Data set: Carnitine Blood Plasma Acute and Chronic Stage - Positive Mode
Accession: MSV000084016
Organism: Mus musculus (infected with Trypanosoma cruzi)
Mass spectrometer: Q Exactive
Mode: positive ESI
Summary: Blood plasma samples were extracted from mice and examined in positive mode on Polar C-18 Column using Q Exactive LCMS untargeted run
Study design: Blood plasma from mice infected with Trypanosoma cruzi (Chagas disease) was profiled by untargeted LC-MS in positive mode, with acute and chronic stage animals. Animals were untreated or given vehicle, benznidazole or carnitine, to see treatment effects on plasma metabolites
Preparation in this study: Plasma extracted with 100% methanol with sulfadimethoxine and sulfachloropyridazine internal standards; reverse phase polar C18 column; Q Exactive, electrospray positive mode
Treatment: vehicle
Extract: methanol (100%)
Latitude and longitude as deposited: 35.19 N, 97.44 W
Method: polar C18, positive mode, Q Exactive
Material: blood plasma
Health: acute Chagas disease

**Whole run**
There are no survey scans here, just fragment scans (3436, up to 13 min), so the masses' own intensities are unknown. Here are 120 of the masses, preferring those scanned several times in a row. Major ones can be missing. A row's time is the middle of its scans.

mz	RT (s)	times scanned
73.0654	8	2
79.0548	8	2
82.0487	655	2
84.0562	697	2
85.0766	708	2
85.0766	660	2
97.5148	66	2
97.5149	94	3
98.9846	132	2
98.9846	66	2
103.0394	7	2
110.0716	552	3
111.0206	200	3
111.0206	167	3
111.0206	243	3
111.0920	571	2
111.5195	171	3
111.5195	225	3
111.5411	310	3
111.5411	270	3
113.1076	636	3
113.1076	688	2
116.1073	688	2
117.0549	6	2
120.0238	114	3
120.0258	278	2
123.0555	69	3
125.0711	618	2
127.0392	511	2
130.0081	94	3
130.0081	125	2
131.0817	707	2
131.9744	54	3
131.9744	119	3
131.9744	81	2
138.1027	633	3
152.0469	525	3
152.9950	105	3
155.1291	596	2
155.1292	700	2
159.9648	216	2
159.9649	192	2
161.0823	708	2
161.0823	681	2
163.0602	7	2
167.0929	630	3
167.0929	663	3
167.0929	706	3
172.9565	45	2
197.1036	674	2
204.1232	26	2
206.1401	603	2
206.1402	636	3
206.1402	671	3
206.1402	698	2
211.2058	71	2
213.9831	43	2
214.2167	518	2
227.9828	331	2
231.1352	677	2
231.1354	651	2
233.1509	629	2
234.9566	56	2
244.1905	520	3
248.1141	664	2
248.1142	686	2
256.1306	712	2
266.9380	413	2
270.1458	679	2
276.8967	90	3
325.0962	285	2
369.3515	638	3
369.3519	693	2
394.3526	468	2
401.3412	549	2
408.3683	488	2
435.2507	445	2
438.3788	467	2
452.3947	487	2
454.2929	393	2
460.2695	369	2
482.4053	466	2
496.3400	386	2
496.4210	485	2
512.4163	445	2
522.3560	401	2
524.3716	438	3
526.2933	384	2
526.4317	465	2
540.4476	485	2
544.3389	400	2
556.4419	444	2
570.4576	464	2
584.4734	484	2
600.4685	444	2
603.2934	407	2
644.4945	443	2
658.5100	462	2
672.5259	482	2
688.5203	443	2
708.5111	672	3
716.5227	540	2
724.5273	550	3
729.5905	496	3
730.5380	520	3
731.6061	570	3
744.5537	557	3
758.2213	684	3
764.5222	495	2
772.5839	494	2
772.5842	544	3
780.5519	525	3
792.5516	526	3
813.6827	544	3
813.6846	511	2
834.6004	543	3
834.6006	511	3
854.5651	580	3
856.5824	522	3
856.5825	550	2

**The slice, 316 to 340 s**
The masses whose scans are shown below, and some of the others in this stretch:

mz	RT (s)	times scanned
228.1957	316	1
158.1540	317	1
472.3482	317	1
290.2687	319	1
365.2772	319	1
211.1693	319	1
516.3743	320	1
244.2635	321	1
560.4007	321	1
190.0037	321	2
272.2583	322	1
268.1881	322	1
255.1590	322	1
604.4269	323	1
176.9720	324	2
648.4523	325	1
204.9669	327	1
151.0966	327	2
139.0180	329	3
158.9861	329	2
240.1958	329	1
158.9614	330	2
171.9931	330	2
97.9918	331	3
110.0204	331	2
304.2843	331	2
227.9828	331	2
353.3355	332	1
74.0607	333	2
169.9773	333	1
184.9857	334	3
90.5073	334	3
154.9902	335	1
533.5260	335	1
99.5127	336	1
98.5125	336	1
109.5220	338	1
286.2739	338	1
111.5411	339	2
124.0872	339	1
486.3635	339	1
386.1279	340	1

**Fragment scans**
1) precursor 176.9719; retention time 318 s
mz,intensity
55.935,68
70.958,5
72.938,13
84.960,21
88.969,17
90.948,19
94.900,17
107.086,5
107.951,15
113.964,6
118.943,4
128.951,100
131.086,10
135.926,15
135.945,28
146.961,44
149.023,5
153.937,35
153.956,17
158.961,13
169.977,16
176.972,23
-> Likely inorganic or metal-containing ion. (p = 0.80)

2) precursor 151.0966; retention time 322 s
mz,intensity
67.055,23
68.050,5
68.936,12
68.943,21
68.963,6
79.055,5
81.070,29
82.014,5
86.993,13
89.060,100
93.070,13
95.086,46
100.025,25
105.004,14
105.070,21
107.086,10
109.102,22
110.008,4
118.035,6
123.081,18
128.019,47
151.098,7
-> Likely Triethylene glycol, OCCOCCOCCO (C6H14O4, [M+H]+). Much of the strong signal is not assigned to this ion.

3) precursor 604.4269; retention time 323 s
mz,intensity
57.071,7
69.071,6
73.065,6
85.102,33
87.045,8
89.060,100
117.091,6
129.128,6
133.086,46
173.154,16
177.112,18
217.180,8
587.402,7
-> Likely formula C28H58O12 ([M+NH4]+, ion C28H62NO12+). (p = 0.99). Class: Organooxygen compounds.
Structure candidates for C28H58O12 [M+NH4]+, most likely first:
CCCCCCOCCOCCOCCOCCOCCOCCOCCOCCOCCOCCOCCO: 0.49
CCC(C)CCOCCOCCOCCOCCOCCOCCOCCOCCOCCOCCOCCO (in silico): 0.04
none of these: 0.47
Annotated peaks:
587.402 C28H59O12+ loss of NH3
217.180 C12H25O3+
177.112 C8H17O4+
173.154 C10H21O2+
133.086 C6H13O3+
129.128 C8H17O+
117.091 C6H13O2+
89.060 C4H9O2+
87.045 C4H7O2+
85.102 C6H13+
73.065 C4H9O+
69.071 C5H9+
57.071 C4H9+

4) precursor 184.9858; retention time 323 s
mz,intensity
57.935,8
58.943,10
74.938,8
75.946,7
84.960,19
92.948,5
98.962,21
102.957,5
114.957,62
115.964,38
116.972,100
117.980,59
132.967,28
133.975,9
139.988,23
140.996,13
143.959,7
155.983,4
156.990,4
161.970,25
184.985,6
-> Likely inorganic or metal-containing ion. (p = 0.80)

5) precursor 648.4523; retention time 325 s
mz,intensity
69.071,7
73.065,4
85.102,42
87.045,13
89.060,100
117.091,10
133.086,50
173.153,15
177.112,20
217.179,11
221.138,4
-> Tentatively CCCCCCOCCOCCOCCOCCOCCOCCOCCOCCOCCOCCOCCOCCO (C30H62O13, [M+NH4]+). (p = 0.53). Class: Organooxygen compounds.
Structure candidates for C30H62O13 [M+NH4]+, most likely first:
CCCCCCOCCOCCOCCOCCOCCOCCOCCOCCOCCOCCOCCOCCO: 0.53
CCC(C)CCOCCOCCOCCOCCOCCOCCOCCOCCOCCOCCOCCOCCO (in silico): 0.03
none of these: 0.44
Annotated peaks:
221.138 C10H21O5+
177.112 C8H17O4+
173.153 C10H21O2+
133.086 C6H13O3+
117.091 C6H13O2+
89.060 C4H9O2+
87.045 C4H7O2+
85.102 C6H13+
73.065 C4H9O+
69.071 C5H9+

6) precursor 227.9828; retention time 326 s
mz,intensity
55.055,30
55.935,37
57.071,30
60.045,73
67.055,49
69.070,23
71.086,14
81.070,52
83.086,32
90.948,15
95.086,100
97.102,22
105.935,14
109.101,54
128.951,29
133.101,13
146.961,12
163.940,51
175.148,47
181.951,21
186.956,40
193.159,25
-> Likely inorganic or metal-containing ion. This scan alone may not settle the call. (p = 0.78)

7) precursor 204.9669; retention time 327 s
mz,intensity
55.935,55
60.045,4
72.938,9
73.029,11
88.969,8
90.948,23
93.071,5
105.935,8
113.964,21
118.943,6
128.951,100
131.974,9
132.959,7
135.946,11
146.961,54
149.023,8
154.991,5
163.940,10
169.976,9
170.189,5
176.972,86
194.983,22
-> Likely inorganic or metal-containing ion. (p = 0.80)

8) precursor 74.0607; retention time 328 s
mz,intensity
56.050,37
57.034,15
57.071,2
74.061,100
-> Ion formula probably C3H8NO+. (p = 0.89).
Structure candidates for C3H7NO [M+H]+, most likely first:
2-aminoprop-2-en-1-ol, C=C(N)CO: 0.15
N-Methylacetamide, CNC(C)=O: 0.11
Propanamide, CCC(N)=O: 0.09
3-aminoprop-2-en-1-ol, NC=CCO: 0.08
Aminoacetone, CC(=O)CN: 0.07
none of these: 0.50
Annotated peaks:
74.061 C3H8NO+ precursor
57.034 C3H5O+ loss of NH3
56.050 C3H6N+ loss of H2O

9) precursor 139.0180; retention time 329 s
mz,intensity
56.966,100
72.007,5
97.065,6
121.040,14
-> Likely calcium adduct ion: CaC4H7N2O+. This scan alone may not settle the call. (p = 0.90)

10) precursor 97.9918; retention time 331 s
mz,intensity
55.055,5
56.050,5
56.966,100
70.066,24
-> Unknown.

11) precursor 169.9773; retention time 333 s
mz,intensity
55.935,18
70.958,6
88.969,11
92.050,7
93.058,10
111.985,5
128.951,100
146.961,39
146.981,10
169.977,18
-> Likely inorganic or metal-containing ion. (p = 0.80)

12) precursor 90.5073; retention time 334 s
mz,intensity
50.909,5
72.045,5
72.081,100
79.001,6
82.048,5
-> No confident match or formula.

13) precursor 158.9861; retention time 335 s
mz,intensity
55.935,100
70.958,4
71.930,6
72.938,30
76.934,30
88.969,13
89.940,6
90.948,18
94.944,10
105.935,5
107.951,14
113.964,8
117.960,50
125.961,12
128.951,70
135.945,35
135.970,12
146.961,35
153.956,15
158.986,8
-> Likely inorganic or metal-containing ion. (p = 0.80)

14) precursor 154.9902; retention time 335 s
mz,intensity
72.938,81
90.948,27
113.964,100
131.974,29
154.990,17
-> Likely inorganic or metal-containing ion. (p = 0.80)

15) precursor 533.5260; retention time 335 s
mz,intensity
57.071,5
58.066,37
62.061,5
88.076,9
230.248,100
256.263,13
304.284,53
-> Small ions: 88.076 C4H10NO+, 58.066 C3H8N+.

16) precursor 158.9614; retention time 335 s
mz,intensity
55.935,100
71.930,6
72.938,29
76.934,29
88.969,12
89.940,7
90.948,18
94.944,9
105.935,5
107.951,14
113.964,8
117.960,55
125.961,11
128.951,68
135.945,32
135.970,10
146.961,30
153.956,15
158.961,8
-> Likely salt cluster ion. (p = 0.80)

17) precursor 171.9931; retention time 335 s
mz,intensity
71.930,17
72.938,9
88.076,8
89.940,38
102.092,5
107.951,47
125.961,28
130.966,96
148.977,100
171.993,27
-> Likely inorganic or metal-containing ion. (p = 0.80)

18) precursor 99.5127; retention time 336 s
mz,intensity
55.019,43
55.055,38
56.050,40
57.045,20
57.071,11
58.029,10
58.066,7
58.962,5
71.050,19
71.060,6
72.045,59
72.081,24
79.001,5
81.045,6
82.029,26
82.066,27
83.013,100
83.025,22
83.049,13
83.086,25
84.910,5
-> Not annotated.

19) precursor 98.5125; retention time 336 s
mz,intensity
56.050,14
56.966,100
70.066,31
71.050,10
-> No annotation.

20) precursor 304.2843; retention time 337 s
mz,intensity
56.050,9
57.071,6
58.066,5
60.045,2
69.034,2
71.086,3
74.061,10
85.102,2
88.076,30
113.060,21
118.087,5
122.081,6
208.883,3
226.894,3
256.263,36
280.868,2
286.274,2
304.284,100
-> Ion formula C17H38NO3+; adduct and structure open. (p = 0.99). Class: Organonitrogen compounds.
Annotated peaks:
304.284 C17H38NO3+ precursor
286.274 C17H36NO2+ loss of H2O
256.263 C16H34NO+ loss of CH4O2
122.081 C4H12NO3+
118.087 C5H12NO2+
113.060 C6H9O2+
88.076 C4H10NO+
85.102 C6H13+
74.061 C3H8NO+
71.086 C5H11+
69.034 C4H5O+
60.045 C2H6NO+
58.066 C3H8N+
57.071 C4H9+
56.050 C3H6N+

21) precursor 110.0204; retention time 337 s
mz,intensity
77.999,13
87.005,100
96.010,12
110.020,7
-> Likely inorganic or metal-containing ion. This scan alone may not settle the call. (p = 0.90)

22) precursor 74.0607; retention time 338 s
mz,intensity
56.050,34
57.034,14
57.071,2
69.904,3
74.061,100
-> Ion formula probably C3H8NO+. (p = 0.89).
Structure candidates for C3H7NO [M+H]+, most likely first:
2-aminoprop-2-en-1-ol, C=C(N)CO: 0.15
N-Methylacetamide, CNC(C)=O: 0.11
Propanamide, CCC(N)=O: 0.09
3-aminoprop-2-en-1-ol, NC=CCO: 0.08
Aminoacetone, CC(=O)CN: 0.07
none of these: 0.50
Annotated peaks:
74.061 C3H8NO+ precursor
57.034 C3H5O+ loss of NH3
56.050 C3H6N+ loss of H2O

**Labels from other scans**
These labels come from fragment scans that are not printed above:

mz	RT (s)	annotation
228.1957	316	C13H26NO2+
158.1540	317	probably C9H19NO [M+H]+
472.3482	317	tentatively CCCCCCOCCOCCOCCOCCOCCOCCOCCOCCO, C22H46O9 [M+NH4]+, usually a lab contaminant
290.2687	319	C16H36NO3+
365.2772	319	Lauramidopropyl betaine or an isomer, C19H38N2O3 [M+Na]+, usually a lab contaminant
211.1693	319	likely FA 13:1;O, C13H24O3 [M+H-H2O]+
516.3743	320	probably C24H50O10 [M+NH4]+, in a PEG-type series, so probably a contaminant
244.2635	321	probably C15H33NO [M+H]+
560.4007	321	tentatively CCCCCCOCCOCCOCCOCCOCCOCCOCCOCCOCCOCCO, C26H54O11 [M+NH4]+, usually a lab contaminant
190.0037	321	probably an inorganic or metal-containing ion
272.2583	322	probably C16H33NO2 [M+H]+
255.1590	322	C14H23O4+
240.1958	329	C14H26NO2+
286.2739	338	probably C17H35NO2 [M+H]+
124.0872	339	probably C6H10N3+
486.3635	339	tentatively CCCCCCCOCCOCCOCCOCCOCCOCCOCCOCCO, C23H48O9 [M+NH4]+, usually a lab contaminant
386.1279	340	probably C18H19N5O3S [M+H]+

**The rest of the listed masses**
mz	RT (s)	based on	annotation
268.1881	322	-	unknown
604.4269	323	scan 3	probably C28H58O12 [M+NH4]+, in a PEG-type series, so probably a contaminant
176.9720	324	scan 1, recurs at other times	probably an inorganic or metal-containing ion (perhaps background, or a peak's tail)
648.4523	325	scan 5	tentatively CCCCCCOCCOCCOCCOCCOCCOCCOCCOCCOCCOCCOCCOCCO, C30H62O13 [M+NH4]+, usually a lab contaminant
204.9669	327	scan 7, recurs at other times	probably an inorganic or metal-containing ion (perhaps background, or a peak's tail)
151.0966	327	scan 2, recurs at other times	likely Triethylene glycol, C6H14O4 [M+H]+ (the spectrum may be mixed), usually a lab contaminant (perhaps background, or a peak's tail)
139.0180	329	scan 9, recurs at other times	probably a calcium adduct ion (perhaps background, or a peak's tail)
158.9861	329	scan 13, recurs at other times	probably an inorganic or metal-containing ion (perhaps background, or a peak's tail)
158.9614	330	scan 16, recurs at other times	probably a salt cluster ion (perhaps background, or a peak's tail)
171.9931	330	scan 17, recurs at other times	probably an inorganic or metal-containing ion (perhaps background, or a peak's tail)
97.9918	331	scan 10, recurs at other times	unknown (perhaps background, or a peak's tail)
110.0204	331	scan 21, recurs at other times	probably an inorganic or metal-containing ion (perhaps background, or a peak's tail)
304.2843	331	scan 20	C17H38NO3+
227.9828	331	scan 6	probably an inorganic or metal-containing ion
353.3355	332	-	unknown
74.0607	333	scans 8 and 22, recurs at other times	tentatively C3H8NO+ (perhaps background, or a peak's tail)
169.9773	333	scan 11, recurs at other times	probably an inorganic or metal-containing ion (perhaps background, or a peak's tail)
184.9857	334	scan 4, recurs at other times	probably an inorganic or metal-containing ion (perhaps background, or a peak's tail)
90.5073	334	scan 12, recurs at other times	unknown (perhaps background, or a peak's tail)
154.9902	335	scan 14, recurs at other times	probably an inorganic or metal-containing ion (perhaps background, or a peak's tail)
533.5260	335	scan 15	unknown
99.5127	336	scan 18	unknown
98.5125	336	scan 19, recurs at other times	unknown (perhaps background, or a peak's tail)
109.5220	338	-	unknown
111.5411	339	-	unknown